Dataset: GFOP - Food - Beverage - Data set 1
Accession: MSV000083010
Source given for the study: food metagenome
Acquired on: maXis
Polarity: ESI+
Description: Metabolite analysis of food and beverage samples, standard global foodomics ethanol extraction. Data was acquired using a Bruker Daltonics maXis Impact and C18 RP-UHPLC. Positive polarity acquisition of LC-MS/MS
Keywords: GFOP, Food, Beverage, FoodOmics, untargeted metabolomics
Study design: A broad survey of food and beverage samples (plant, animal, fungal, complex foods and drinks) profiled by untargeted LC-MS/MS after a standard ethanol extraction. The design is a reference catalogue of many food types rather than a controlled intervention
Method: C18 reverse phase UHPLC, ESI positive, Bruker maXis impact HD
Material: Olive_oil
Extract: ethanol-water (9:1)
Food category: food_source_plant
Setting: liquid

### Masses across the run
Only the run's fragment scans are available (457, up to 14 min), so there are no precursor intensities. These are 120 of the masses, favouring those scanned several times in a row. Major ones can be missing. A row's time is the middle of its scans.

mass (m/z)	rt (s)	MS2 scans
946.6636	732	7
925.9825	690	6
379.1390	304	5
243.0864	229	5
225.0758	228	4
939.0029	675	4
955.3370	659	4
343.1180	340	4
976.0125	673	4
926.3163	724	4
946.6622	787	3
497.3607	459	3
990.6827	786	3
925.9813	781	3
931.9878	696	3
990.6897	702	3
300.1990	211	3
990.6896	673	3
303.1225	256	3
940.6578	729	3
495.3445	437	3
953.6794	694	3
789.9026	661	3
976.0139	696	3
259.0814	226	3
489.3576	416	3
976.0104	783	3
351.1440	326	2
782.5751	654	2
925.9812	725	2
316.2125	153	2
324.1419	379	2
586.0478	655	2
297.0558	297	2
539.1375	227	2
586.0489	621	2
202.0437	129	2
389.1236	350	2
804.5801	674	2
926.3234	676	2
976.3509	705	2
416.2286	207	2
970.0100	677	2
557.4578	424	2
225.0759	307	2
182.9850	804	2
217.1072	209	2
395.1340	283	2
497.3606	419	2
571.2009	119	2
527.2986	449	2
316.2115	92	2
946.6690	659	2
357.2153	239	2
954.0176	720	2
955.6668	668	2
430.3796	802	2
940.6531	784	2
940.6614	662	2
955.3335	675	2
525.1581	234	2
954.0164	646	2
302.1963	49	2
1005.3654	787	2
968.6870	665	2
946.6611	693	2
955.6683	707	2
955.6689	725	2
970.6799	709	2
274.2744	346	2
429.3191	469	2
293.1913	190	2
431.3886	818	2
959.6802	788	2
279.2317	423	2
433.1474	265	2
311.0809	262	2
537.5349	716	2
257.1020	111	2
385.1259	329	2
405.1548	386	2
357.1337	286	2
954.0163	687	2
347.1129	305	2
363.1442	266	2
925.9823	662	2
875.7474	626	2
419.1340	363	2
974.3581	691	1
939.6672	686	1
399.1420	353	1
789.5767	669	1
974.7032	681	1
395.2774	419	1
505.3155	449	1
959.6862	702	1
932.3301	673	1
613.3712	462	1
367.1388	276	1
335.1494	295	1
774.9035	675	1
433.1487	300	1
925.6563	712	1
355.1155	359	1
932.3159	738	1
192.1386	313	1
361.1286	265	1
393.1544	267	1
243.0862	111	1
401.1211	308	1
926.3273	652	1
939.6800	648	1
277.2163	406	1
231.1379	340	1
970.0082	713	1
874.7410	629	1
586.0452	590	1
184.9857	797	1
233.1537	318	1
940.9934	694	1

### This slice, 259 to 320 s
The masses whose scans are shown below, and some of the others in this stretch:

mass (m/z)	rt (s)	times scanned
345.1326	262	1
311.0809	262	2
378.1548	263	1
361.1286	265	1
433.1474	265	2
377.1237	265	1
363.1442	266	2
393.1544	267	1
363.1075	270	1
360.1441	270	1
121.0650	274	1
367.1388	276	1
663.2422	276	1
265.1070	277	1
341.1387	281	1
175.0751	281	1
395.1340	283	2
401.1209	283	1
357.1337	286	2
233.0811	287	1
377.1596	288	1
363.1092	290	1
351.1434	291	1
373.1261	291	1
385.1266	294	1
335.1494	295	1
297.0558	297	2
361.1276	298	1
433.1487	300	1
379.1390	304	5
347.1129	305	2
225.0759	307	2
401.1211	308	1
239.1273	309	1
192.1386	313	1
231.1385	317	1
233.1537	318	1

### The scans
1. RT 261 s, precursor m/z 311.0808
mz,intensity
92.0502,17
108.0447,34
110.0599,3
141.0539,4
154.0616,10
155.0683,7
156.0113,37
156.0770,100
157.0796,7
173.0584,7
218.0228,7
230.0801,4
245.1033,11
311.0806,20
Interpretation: [M+H]+ of C12H14N4O4S, probably Sulfadimethoxine, COc1cc(NS(=O)(=O)c2ccc(N)cc2)nc(OC)n1. (p = 0.79). Class: Benzene and substituted derivatives.
Ranked candidates for C12H14N4O4S [M+H]+:
  Sulfadimethoxine, COc1cc(NS(=O)(=O)c2ccc(N)cc2)nc(OC)n1 (79%)
  sulphamoprine, COc1cc(OC)nc(NS(=O)(=O)c2ccc(N)cc2)n1 (9%)
  Sulfadoxine, COc1ncnc(NS(=O)(=O)c2ccc(N)cc2)c1OC (5%)
  none of these (7%)
Peak formulas, by exact mass:
  92.0502 C6H6N+ (piece *c1ccc(N)cc1)
  108.0447 C6H6NO+
  154.0616 C6H8N3O2+ (piece *Nc1cc(OC)nc(OC)n1)
  156.0113 C6H6NO2S+ (piece *S(=O)(=O)c1ccc(N)cc1)
  156.0770 C6H10N3O2+ (piece *Nc1cc(OC)nc(OC)n1)
  218.0228 C6H8N3O4S+ (piece *S(=O)(=O)Nc1cc(OC)nc(OC)n1)
  245.1033 C12H13N4O2+ (loss of H2O2S)
  311.0806 C12H15N4O4S+ precursor

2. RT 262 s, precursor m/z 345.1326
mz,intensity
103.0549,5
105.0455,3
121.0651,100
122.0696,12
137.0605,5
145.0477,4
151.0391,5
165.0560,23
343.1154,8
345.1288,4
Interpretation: Ion formula C19H21O6+; adduct and structure open. (p = 1.00).
Peak formulas, by exact mass:
  103.0549 C8H7+
  121.0651 C8H9O+
  137.0605 C8H9O2+
  151.0391 C8H7O3+ (loss of C11H14O3)

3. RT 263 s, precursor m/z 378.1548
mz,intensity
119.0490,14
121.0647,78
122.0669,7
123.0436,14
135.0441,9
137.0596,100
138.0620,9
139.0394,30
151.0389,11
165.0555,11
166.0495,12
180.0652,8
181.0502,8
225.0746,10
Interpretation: Tentative composition C19H24NO7+. (p = 0.88).
Peak formulas, by exact mass:
  119.0490 C8H7O+
  121.0647 C8H9O+
  123.0436 C7H7O2+
  135.0441 C8H7O2+
  137.0596 C8H9O2+
  139.0394 C7H7O3+
  151.0389 C8H7O3+
  165.0555 C9H9O3+
  166.0495 C8H8NO3+
  180.0652 C9H10NO3+ (loss of C10H14O4)
  181.0502 C9H9O4+ (loss of C10H15NO3)

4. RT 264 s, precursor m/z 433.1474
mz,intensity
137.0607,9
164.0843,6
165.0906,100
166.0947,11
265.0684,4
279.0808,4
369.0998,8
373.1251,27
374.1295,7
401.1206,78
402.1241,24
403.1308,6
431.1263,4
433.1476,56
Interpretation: [M+Na]+ of C20H26O9; best candidate, uncertain: COC(=O)C1=COC(C)C(C(O)OC)C1CC(=O)OCCc1ccc(O)c(O)c1. (p = 0.59). Class: Phenols. A better scan would help confirm this.
Ranked candidates for C20H26O9 [M+Na]+:
  COC(=O)C1=COC(C)C(C(O)OC)C1CC(=O)OCCc1ccc(O)c(O)c1 (59%)
  COC(=O)C1C(OC)OC(OC)C2C(C)(O)C(OC(=O)c3ccccc3)CC12O (7%)
  none of these (34%)
Peak formulas, by exact mass:
  137.0607 C8H9O2+
  165.0906 C10H13O2+
  265.0684 C11H14NaO6+ (loss of C9H12O3)
  373.1251 C18H22NaO7+ (loss of C2H4O2)
  401.1206 C19H22NaO8+ (loss of CH4O)
  433.1476 C20H26NaO9+ precursor

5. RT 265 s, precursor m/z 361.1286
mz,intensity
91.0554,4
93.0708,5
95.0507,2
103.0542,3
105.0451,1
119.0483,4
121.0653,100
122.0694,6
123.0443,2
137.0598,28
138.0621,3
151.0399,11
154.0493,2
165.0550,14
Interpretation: Tentative composition C19H21O7+. (p = 0.80).
Ranked candidates:
  CC=C1C(=O)OC=C(C(=O)OC)C1CC(=O)OCCc1ccc(O)cc1 as [M+H]+ (in silico) (9%)
  COC(=O)C1=COC2COC(O)C2C1CC(=O)OCCc1ccc(O)cc1 as [M+H-H2O]+ (7%)
  none of these (84%)
Peak formulas, by exact mass:
  93.0708 C7H9+
  121.0653 C8H9O+
  137.0598 C8H9O2+
  151.0399 C8H7O3+
  165.0550 C9H9O3+ (loss of C10H12O4)

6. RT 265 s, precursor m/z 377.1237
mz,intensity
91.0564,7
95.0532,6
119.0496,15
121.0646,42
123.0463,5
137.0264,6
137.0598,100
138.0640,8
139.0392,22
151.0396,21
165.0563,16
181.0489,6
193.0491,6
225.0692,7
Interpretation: Ion formula C19H21O8+; adduct and structure open. (p = 1.00).
Ranked candidates for C19H20O8 [M+H]+:
  CC=C1C(=O)OC=C(C(=O)OC)C1CC(=O)OCCc1ccc(O)c(O)c1 (25%)
  none of these (75%)
Peak formulas, by exact mass:
  119.0496 C8H7O+
  121.0646 C8H9O+
  137.0598 C8H9O2+
  139.0392 C7H7O3+
  151.0396 C8H7O3+
  193.0491 C10H9O4+ (loss of C9H12O4)

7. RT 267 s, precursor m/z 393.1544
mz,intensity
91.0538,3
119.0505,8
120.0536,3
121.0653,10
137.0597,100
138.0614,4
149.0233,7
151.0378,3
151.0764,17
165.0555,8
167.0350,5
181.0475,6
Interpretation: Ion C20H25O8+, likely [M+H]+ of C20H24O8; structure open. (p = 0.73).
Peak formulas, by exact mass:
  121.0653 C8H9O+
  137.0597 C8H9O2+
  149.0233 C8H5O3+
  151.0764 C9H11O2+
  165.0555 C9H9O3+
  167.0350 C8H7O4+

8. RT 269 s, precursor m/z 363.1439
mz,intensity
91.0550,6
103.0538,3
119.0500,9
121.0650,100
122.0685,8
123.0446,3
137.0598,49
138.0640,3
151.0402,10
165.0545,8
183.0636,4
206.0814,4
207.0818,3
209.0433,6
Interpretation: [M+H]+ of C19H22O7; a weak lead is COC(=O)C1=COC(C)C(C=O)C1CC(=O)OCCc1ccc(O)cc1 or something close to it. (p = 0.51).
Peak formulas, by exact mass:
  91.0550 C7H7+
  119.0500 C8H7O+
  121.0650 C8H9O+
  137.0598 C8H9O2+
  151.0402 C8H7O3+
  165.0545 C9H9O3+ (loss of C10H14O4)

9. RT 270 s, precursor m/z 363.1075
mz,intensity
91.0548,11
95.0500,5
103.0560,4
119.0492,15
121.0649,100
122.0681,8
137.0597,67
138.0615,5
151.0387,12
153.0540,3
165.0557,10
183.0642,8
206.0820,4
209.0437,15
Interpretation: By mass alone: 121.0649 C8H9O+, 91.0548 C7H7+.

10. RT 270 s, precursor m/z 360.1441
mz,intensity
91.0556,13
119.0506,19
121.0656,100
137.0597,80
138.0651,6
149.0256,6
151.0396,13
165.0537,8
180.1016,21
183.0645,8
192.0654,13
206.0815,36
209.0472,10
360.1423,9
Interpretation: Ion C19H22NO6+, likely [M+H]+ of C19H21NO6; structure open. (p = 0.76).
Peak formulas, by exact mass:
  121.0656 C8H9O+
  137.0597 C8H9O2+
  151.0396 C8H7O3+
  180.1016 C10H14NO2+ (loss of C9H8O4)
  192.0654 C10H10NO3+ (loss of C9H12O3)
  206.0815 C11H12NO3+ (loss of C8H10O3)
  360.1423 C19H22NO6+ precursor

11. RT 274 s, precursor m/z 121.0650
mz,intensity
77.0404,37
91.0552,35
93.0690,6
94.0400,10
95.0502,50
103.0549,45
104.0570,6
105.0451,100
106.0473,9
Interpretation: Ion formula C8H9O+; adduct and structure open. A better scan would help confirm this. Much of the strong signal is not assigned to this ion.

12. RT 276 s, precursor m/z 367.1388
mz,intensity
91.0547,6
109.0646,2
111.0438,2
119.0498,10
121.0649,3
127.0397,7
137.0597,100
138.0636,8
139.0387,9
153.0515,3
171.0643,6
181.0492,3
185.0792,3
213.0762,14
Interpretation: Ion formula C18H23O8+; adduct and structure open. (p = 1.00). Class: Phenols.
Peak formulas, by exact mass:
  91.0547 C7H7+
  119.0498 C8H7O+
  127.0397 C6H7O3+
  137.0597 C8H9O2+
  139.0387 C7H7O3+
  213.0762 C10H13O5+ (loss of C8H10O3)

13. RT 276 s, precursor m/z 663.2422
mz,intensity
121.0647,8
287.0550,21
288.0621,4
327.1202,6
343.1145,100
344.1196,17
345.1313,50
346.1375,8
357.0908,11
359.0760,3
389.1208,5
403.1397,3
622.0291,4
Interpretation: Tentative composition C34H40NaO12+. (p = 0.80).
Peak formulas, by exact mass:
  121.0647 C8H9O+
  287.0550 C15H11O6+
  327.1202 C17H20NaO5+
  343.1145 C17H20NaO6+
  345.1313 C17H22NaO6+
  389.1208 C18H22NaO8+

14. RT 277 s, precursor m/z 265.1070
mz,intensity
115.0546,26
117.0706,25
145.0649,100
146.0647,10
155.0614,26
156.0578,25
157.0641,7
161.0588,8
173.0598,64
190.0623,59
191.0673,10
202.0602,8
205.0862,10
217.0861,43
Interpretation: Ion formula C14H17O5+; adduct and structure open. (p = 0.97).
Ranked candidates:
  COC(=O)C=CC=Cc1cc(OC)c(O)c(OC)c1 as [M+H]+ (6%)
  COc1cc(C2OCC3C(O)OCC23)cc(OC)c1O as [M+H-H2O]+ (5%)
  none of these (89%)
Peak formulas, by exact mass:
  115.0546 C9H7+ (loss of C5H10O5)
  117.0706 C9H9+ (loss of C5H8O5)
  145.0649 C10H9O+ (loss of C4H8O4)
  156.0578 C11H8O+•
  173.0598 C11H9O2+ (loss of C3H8O3)
  190.0623 C11H10O3+•
  205.0862 C12H13O3+ (loss of C2H4O2)
  217.0861 C13H13O3+ (loss of CH4O2)

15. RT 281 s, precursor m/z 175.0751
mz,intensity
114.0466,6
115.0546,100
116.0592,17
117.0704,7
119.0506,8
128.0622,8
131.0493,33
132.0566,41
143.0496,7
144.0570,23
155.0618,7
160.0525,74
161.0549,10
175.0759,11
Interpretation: Ion C11H11O2+, likely [M+H]+ of C11H10O2; structure open. (p = 0.86).
Ranked candidates for C11H10O2 [M+H]+:
  8-Methoxynaphthalene-1-ol, COc1cccc2cccc(O)c12 (18%)
  none of these (82%)
Peak formulas, by exact mass:
  115.0546 C9H7+ (loss of C2H4O2)
  117.0704 C9H9+ (loss of C2H2O2)
  131.0493 C9H7O+ (loss of C2H4O)
  132.0566 C9H8O+•
  143.0496 C10H7O+ (loss of CH4O)
  144.0570 C10H8O+•
  160.0525 C10H8O2+•
  175.0759 C11H11O2+ precursor

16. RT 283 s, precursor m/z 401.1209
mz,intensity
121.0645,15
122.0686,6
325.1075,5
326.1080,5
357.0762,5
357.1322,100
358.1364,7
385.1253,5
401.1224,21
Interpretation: Tentative composition C19H22NaO8+. (p = 0.84).
Peak formulas, by exact mass:
  121.0645 C8H9O+
  325.1075 C19H17O5+
  357.1322 C18H22NaO6+ (loss of CO2)
  401.1224 C19H22NaO8+ precursor

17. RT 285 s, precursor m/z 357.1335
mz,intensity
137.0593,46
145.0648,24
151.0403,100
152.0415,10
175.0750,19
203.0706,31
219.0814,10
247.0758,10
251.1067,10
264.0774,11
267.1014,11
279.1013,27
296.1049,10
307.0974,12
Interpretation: Ion formula C20H21O6+; adduct and structure open. (p = 1.00).
Peak formulas, by exact mass:
  137.0593 C8H9O2+
  145.0648 C10H9O+
  175.0750 C11H11O2+ (loss of C9H10O4)
  203.0706 C12H11O3+ (loss of C8H10O3)
  219.0814 C16H11O+ (loss of C4H10O5)
  247.0758 C17H11O2+
  251.1067 C17H15O2+ (loss of C3H6O4)
  267.1014 C17H15O3+ (loss of C3H6O3)
  279.1013 C18H15O3+ (loss of C2H6O3)
  307.0974 C19H15O4+

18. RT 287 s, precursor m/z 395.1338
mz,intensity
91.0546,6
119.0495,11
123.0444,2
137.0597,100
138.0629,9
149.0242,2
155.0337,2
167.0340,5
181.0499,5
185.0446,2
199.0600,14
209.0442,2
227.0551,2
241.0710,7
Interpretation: Ion formula C19H23O9+; adduct and structure open. (p = 0.99). Class: Phenols.
Peak formulas, by exact mass:
  91.0546 C7H7+
  119.0495 C8H7O+
  137.0597 C8H9O2+
  167.0340 C8H7O4+
  181.0499 C9H9O4+
  199.0600 C9H11O5+ (loss of C10H12O4)
  241.0710 C11H13O6+ (loss of C8H10O3)

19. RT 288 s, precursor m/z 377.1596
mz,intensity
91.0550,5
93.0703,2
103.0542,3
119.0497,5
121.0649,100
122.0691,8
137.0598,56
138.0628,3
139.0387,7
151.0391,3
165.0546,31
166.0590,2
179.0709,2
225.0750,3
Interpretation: Ion C20H25O7+, likely [M+H]+ of C20H24O7; structure open. (p = 0.86).
Ranked candidates for C20H24O7 [M+H]+:
  CC=C1C(OC)OC=C(C(=O)OC)C1CC(=O)OCCc1ccc(O)cc1 (15%)
  none of these (85%)
Peak formulas, by exact mass:
  91.0550 C7H7+
  119.0497 C8H7O+
  121.0649 C8H9O+
  137.0598 C8H9O2+
  139.0387 C7H7O3+
  165.0546 C9H9O3+

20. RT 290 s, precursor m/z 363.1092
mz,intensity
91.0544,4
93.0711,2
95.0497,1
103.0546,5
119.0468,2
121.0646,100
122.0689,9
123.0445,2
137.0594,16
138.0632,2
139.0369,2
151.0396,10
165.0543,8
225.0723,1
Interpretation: Ion C18H19O8+, likely [M+H]+ of C18H18O8; structure open. A better scan would help confirm this. (p = 0.71).
Peak formulas, by exact mass:
  103.0546 C8H7+
  121.0646 C8H9O+
  137.0594 C8H9O2+
  151.0396 C8H7O3+
  165.0543 C9H9O3+ (loss of C9H10O5)

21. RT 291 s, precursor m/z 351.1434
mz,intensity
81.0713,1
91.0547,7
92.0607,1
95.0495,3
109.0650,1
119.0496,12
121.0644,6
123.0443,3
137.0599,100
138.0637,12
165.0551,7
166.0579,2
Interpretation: Ion C18H23O7+, likely [M+H]+ of C18H22O7; structure open. (p = 0.85). Class: Phenols.
Peak formulas, by exact mass:
  91.0547 C7H7+
  119.0496 C8H7O+
  121.0644 C8H9O+
  137.0599 C8H9O2+
  165.0551 C9H9O3+ (loss of C9H14O4)

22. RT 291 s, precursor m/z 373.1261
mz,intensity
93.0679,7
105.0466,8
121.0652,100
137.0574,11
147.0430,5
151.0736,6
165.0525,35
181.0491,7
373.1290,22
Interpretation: Comes out with scan 21, and together they fit one molecule, C18H22O7, as [M+H]+ there and [M+Na]+ here. So this ion is probably C18H22NaO7+.
Peak formulas, by exact mass:
  121.0652 C8H9O+
  137.0574 C6H10NaO2+
  151.0736 C7H12NaO2+
  165.0525 C7H10NaO3+
  181.0491 C9H9O4+ (loss of C9H13NaO3)
  373.1290 C18H22NaO7+ precursor

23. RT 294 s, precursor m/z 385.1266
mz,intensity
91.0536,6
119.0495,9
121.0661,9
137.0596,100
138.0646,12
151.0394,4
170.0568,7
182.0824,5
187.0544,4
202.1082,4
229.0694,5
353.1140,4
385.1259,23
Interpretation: Tentative composition C19H22NaO7+. (p = 0.65).
Ranked candidates for C19H22O7 [M+Na]+:
  COc1cc(CCC(=O)OCCc2ccc(O)c(O)c2)cc(OC)c1O (14%)
  CC=C1C(O)OC=C(C(C)=O)C1CC(=O)OCCc1ccc(O)c(O)c1 (10%)
  none of these (76%)
Peak formulas, by exact mass:
  91.0536 C7H7+
  119.0495 C8H7O+
  137.0596 C8H9O2+
  151.0394 C8H7O3+
  229.0694 C8H14NaO6+ (loss of C11H8O)
  385.1259 C19H22NaO7+ precursor

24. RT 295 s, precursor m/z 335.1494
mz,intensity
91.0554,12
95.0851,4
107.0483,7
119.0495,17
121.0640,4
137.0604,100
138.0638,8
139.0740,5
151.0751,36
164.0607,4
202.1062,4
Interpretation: Ion C18H23O6+, likely [M+H]+ of C18H22O6; structure open. (p = 0.89).
Peak formulas, by exact mass:
  91.0554 C7H7+
  119.0495 C8H7O+
  137.0604 C8H9O2+ (loss of C10H14O4)
  151.0751 C9H11O2+ (loss of C9H12O4)

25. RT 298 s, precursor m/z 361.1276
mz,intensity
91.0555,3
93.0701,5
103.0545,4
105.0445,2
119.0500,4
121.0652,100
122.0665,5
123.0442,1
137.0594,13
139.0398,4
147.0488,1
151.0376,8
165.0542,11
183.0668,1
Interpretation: Tentative composition C19H21O7+. (p = 0.80).
Ranked candidates:
  CC=C1C(=O)OC=C(C(=O)OC)C1CC(=O)OCCc1ccc(O)cc1 as [M+H]+ (in silico) (9%)
  COC(=O)C1=COC2COC(O)C2C1CC(=O)OCCc1ccc(O)cc1 as [M+H-H2O]+ (7%)
  none of these (84%)
Peak formulas, by exact mass:
  93.0701 C7H9+
  103.0545 C8H7+
  121.0652 C8H9O+
  137.0594 C8H9O2+
  139.0398 C7H7O3+
  165.0542 C9H9O3+ (loss of C10H12O4)

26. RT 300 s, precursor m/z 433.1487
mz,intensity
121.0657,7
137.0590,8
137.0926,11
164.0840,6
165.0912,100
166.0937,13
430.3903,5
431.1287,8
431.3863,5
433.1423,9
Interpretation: Tentative composition C20H26NaO9+. A better scan would help confirm this. (p = 0.64).
Ranked candidates for C20H26O9 [M+Na]+:
  COC(=O)C1=COC(C)C(C(O)OC)C1CC(=O)OCCc1ccc(O)c(O)c1 (11%)
  none of these (89%)
Peak formulas, by exact mass:
  121.0657 C8H9O+
  137.0590 C8H9O2+
  165.0912 C10H13O2+

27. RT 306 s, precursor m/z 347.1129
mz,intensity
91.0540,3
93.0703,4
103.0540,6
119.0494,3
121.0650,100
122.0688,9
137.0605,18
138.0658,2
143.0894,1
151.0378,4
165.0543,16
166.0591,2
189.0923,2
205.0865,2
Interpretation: Tentative composition C18H19O7+. (p = 0.90).
Peak formulas, by exact mass:
  103.0540 C8H7+
  121.0650 C8H9O+
  137.0605 C8H9O2+
  165.0543 C9H9O3+ (loss of C9H10O4)

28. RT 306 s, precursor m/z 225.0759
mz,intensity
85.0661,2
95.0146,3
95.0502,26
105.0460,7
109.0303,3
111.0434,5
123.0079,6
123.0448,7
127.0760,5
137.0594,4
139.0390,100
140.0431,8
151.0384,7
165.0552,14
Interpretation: Ion formula C11H13O5+; adduct and structure open. (p = 1.00).
Ranked candidates for C11H14O6 [M+H-H2O]+:
  Elenolic acid, COC(=O)C1=COC(C)C(C=O)C1CC(=O)O (26%)
  COC(=O)C1=COC(O)C2C(C)OC(=O)CC12 (3%)
  none of these (71%)
Peak formulas, by exact mass:
  95.0502 C6H7O+ (loss of C5H6O4)
  111.0434 C6H7O2+ (loss of C5H6O3)
  123.0448 C7H7O2+ (loss of C4H6O3)
  127.0760 C7H11O2+ (loss of C4H2O3)
  137.0594 C8H9O2+ (loss of C3H4O3)
  139.0390 C7H7O3+ (loss of C4H6O2)
  151.0384 C8H7O3+ (loss of C3H6O2)
  165.0552 C9H9O3+ (loss of C2H4O2)

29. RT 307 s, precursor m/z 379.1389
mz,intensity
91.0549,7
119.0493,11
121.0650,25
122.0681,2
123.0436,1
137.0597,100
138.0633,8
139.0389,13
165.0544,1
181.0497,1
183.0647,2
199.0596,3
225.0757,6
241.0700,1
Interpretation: Ion C19H23O8+, likely [M+H]+ of C19H22O8; structure open. (p = 0.91). Class: Phenols.
Peak formulas, by exact mass:
  91.0549 C7H7+
  119.0493 C8H7O+
  121.0650 C8H9O+
  137.0597 C8H9O2+
  139.0389 C7H7O3+
  225.0757 C11H13O5+ (loss of C8H10O3)

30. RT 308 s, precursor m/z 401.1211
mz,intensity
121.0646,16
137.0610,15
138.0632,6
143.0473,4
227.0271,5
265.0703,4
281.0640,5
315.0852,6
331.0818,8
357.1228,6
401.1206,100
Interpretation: Appears at about the same time as scan 29, and together they fit one molecule, C19H22O8, as [M+H]+ there and [M+Na]+ here. That would make the ion C19H22NaO8+.
Ranked candidates for C19H22O8 [M+Na]+:
  2-(3,4-Dihydroxyphenylethyl)-6-epi-elenaiate, COC(=O)C1=COC(C)C(C=O)C1CC(=O)OCCc1ccc(O)c(O)c1 (22%)
  Oleuropein aglycone, CC=C1C(O)OC=C(C(=O)OC)C1CC(=O)OCCc1ccc(O)c(O)c1 (14%)
  oleuropein (aldehyde form), CC(=O)OC1=COC(C)C(C=O)C1CC(=O)OCCc1ccc(O)c(O)c1 (6%)
  COC(=O)CC1C(C(=O)OCCc2ccc(O)c(O)c2)=COC(C)C1C=O (4%)
  none of these (54%)
Peak formulas, by exact mass:
  121.0646 C8H9O+
  143.0473 C8H8NaO+
  265.0703 C13H13O6+ (loss of C6H9NaO2)
  281.0640 C11H14NaO7+ (loss of C8H8O)
  315.0852 C15H16NaO6+ (loss of C4H6O2)
  331.0818 C17H15O7+
  401.1206 C19H22NaO8+ precursor

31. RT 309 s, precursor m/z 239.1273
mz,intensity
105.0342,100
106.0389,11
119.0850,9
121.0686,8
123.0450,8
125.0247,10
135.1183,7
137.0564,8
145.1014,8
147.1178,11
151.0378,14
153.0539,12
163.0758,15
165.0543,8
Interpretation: Ion C13H19O4+, likely [M+H]+ of C13H18O4; structure open. (p = 0.92). Class: Benzene and substituted derivatives. A better scan would help confirm this.
Ranked candidates for C13H18O4 [M+H]+:
  1-(2-hydroxypropoxy)propan-2-yl benzoate, CC(O)COCC(C)OC(=O)c1ccccc1 (11%)
  3-(3-hydroxypropoxy)propyl benzoate, O=C(OCCCOCCCO)c1ccccc1 (8%)
  2-(2-hydroxypropoxy)propyl benzoate, CC(O)COC(C)COC(=O)c1ccccc1 (7%)
  1-(1-hydroxypropan-2-yloxy)propan-2-yl benzoate, CC(CO)OCC(C)OC(=O)c1ccccc1 (5%)
  2-(1-hydroxypropan-2-yloxy)propyl benzoate, CC(CO)OC(C)COC(=O)c1ccccc1 (4%)
  none of these (65%)
Peak formulas, by exact mass:
  105.0342 C7H5O+ (loss of C6H14O3)
  119.0850 C9H11+ (loss of C4H8O4)
  123.0450 C7H7O2+ (loss of C6H12O2)
  145.1014 C11H13+ (loss of C2H6O4)
  147.1178 C11H15+ (loss of C2H4O4)
  163.0758 C10H11O2+ (loss of C3H8O2)
  165.0543 C9H9O3+ (loss of C4H10O)

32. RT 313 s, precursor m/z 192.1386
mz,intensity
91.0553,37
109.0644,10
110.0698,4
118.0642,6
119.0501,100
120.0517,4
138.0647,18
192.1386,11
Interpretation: Ion formula C12H18NO+; adduct and structure open. (p = 0.98). Class: Benzene and substituted derivatives. A better scan would help confirm this.
Peak formulas, by exact mass:
  91.0553 C7H7+ (loss of C5H11NO)
  109.0644 C7H9O+ (loss of C5H9N)
  119.0501 C8H7O+ (loss of C4H11N)
  192.1386 C12H18NO+ precursor

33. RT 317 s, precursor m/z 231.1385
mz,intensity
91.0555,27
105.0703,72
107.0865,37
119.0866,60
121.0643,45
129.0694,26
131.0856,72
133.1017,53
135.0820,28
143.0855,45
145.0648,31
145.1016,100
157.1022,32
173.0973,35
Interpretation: Ion formula C15H19O2+; adduct and structure open. (p = 1.00).
Ranked candidates for C15H20O3 [M+H-H2O]+:
  parthenolide, C=C1C(=O)OC2C1CCC(C)=CCCC1(C)OC21 (20%)
  CC1=CC2CC34OC5OC5C3(O4)C(C)(C)C2CC1 (4%)
  Arborescin, CC1=CCC23OC2(C)CCC2C(C)C(=O)OC2C13 (4%)
  none of these (72%)
Peak formulas, by exact mass:
  105.0703 C8H9+ (loss of C7H10O2)
  107.0865 C8H11+ (loss of C7H8O2)
  119.0866 C9H11+ (loss of C6H8O2)
  121.0643 C8H9O+ (loss of C7H10O)
  129.0694 C10H9+ (loss of C5H10O2)
  131.0856 C10H11+ (loss of C5H8O2)
  133.1017 C10H13+ (loss of C5H6O2)
  143.0855 C11H11+ (loss of C4H8O2)
  145.0648 C10H9O+ (loss of C5H10O)
  145.1016 C11H13+ (loss of C4H6O2)
  157.1022 C12H13+ (loss of C3H6O2)
  173.0973 C12H13O+ (loss of C3H6O)

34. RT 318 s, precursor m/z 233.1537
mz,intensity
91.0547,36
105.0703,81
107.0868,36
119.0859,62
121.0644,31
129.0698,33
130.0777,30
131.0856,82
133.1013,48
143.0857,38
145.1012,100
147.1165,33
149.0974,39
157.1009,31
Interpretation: Tentative composition C15H21O2+. Another ion of the same compound would help confirm this. (p = 0.88).
Peak formulas, by exact mass:
  91.0547 C7H7+ (loss of C8H14O2)
  105.0703 C8H9+ (loss of C7H12O2)
  119.0859 C9H11+ (loss of C6H10O2)
  121.0644 C8H9O+ (loss of C7H12O)
  129.0698 C10H9+ (loss of C5H12O2)
  130.0777 C10H10+•
  131.0856 C10H11+ (loss of C5H10O2)
  133.1013 C10H13+ (loss of C5H8O2)
  143.0857 C11H11+ (loss of C4H10O2)
  145.1012 C11H13+ (loss of C4H8O2)
  147.1165 C11H15+ (loss of C4H6O2)
  149.0974 C10H13O+ (loss of C5H8O)
  157.1009 C12H13+ (loss of C3H8O2)

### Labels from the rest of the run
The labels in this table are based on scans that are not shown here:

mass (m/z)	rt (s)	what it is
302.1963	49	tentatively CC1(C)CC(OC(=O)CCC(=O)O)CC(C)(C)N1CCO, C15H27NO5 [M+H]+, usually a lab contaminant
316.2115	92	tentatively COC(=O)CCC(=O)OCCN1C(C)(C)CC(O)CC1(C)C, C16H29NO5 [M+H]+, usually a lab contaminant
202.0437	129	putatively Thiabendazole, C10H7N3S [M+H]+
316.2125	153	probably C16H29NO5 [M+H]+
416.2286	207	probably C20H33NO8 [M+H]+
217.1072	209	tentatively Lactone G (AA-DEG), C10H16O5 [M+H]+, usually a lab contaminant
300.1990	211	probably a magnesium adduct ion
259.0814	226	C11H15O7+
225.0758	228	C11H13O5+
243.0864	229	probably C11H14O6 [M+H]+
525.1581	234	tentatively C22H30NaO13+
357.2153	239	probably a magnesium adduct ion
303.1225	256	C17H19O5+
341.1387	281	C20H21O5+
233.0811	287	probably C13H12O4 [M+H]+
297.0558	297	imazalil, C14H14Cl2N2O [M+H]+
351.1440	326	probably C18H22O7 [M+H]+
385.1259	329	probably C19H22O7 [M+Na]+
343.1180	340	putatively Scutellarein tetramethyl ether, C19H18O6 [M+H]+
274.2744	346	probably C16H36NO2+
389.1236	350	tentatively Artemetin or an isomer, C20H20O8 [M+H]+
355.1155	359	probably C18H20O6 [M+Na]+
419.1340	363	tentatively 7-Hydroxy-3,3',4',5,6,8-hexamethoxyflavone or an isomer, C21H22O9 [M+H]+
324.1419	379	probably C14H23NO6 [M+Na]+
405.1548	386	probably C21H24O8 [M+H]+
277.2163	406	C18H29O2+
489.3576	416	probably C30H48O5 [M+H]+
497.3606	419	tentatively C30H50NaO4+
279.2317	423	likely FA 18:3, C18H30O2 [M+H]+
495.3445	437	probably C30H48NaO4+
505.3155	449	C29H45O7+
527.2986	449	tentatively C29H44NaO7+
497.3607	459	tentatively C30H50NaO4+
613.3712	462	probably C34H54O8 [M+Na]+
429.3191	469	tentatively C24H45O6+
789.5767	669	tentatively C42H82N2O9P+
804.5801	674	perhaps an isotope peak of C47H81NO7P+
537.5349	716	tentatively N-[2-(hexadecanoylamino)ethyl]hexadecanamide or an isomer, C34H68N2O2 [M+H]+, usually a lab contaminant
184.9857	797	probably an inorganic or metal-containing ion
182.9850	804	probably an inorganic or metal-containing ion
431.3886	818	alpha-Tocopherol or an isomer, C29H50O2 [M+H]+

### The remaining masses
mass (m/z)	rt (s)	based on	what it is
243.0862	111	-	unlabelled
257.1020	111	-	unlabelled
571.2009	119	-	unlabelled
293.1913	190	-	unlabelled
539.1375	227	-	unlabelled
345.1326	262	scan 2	C19H21O6+
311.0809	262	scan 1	likely Sulfadimethoxine, C12H14N4O4S [M+H]+, often an added standard
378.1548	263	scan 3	tentatively C19H24NO7+
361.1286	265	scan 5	tentatively C19H21O7+
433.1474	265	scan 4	tentatively COC(=O)C1=COC(C)C(C(O)OC)C1CC(=O)OCCc1ccc(O)c(O)c1, C20H26O9 [M+Na]+
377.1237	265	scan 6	C19H21O8+
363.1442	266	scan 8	tentatively COC(=O)C1=COC(C)C(C=O)C1CC(=O)OCCc1ccc(O)cc1 or an isomer, C19H22O7 [M+H]+
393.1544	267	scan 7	probably C20H24O8 [M+H]+
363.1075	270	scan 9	unlabelled
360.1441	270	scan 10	probably C19H21NO6 [M+H]+
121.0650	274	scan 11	probably C8H9O+ (the spectrum may be mixed)
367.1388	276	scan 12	C18H23O8+
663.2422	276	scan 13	tentatively C34H40NaO12+
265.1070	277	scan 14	C14H17O5+
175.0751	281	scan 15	probably C11H10O2 [M+H]+
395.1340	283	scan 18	C19H23O9+
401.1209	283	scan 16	tentatively C19H22NaO8+
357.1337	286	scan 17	C20H21O6+
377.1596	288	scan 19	probably C20H24O7 [M+H]+
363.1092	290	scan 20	probably C18H18O8 [M+H]+
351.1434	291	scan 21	probably C18H22O7 [M+H]+
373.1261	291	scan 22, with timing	probably [M+Na]+ of the molecule that gives 351.1434 (C18H22O7)
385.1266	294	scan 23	tentatively C19H22NaO7+
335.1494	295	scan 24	probably C18H22O6 [M+H]+
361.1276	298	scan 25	tentatively C19H21O7+
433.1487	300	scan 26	tentatively C20H26NaO9+
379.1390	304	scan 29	probably C19H22O8 [M+H]+
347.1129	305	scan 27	tentatively C18H19O7+
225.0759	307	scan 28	C11H13O5+
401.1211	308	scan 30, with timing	probably [M+Na]+ of the molecule that gives 379.1390 (C19H22O8)
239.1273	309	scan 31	probably C13H18O4 [M+H]+
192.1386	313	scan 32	probably C12H18NO+
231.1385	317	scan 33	C15H19O2+
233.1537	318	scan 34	tentatively C15H21O2+
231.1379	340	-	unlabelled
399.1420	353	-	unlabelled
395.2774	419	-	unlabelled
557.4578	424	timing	probably [2M+H]+ of the molecule that gives 279.2317 (likely FA 18:3)
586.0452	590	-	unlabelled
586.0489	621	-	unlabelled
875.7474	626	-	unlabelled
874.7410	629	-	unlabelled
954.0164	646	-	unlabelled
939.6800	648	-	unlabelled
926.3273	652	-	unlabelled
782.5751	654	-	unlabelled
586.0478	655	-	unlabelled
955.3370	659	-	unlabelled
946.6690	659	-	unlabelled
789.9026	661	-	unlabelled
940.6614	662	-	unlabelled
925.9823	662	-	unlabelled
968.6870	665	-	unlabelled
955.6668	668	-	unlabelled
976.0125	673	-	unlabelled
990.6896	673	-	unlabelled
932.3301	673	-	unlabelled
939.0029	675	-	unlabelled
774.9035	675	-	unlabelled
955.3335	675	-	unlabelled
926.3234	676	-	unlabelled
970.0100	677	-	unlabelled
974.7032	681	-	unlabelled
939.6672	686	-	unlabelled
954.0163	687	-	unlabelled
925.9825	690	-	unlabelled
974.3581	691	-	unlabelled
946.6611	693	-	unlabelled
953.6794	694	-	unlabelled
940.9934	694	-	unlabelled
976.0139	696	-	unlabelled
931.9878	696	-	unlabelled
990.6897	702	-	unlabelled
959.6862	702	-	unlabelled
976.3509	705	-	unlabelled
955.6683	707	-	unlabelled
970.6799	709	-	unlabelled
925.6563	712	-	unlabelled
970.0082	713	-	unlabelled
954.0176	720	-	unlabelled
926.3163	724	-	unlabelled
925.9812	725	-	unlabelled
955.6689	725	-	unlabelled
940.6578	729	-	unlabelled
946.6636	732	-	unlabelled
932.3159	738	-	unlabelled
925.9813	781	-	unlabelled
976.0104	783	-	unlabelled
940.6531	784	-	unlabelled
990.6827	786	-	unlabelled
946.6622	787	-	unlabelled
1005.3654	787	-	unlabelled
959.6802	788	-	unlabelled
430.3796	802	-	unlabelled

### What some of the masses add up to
- At 291 s, 2 masses probably come from one molecule, C18H22O7: 351.1434 [M+H]+ and 373.1261 [M+Na]+.
- At 304 s, 2 masses probably come from one molecule, C19H22O8: 379.1390 [M+H]+ and 401.1211 [M+Na]+.
- At 423 s, 2 masses probably come from one molecule, likely FA 18:3 (C18H30O2): 279.2317 [M+H]+ and 557.4578 [2M+H]+.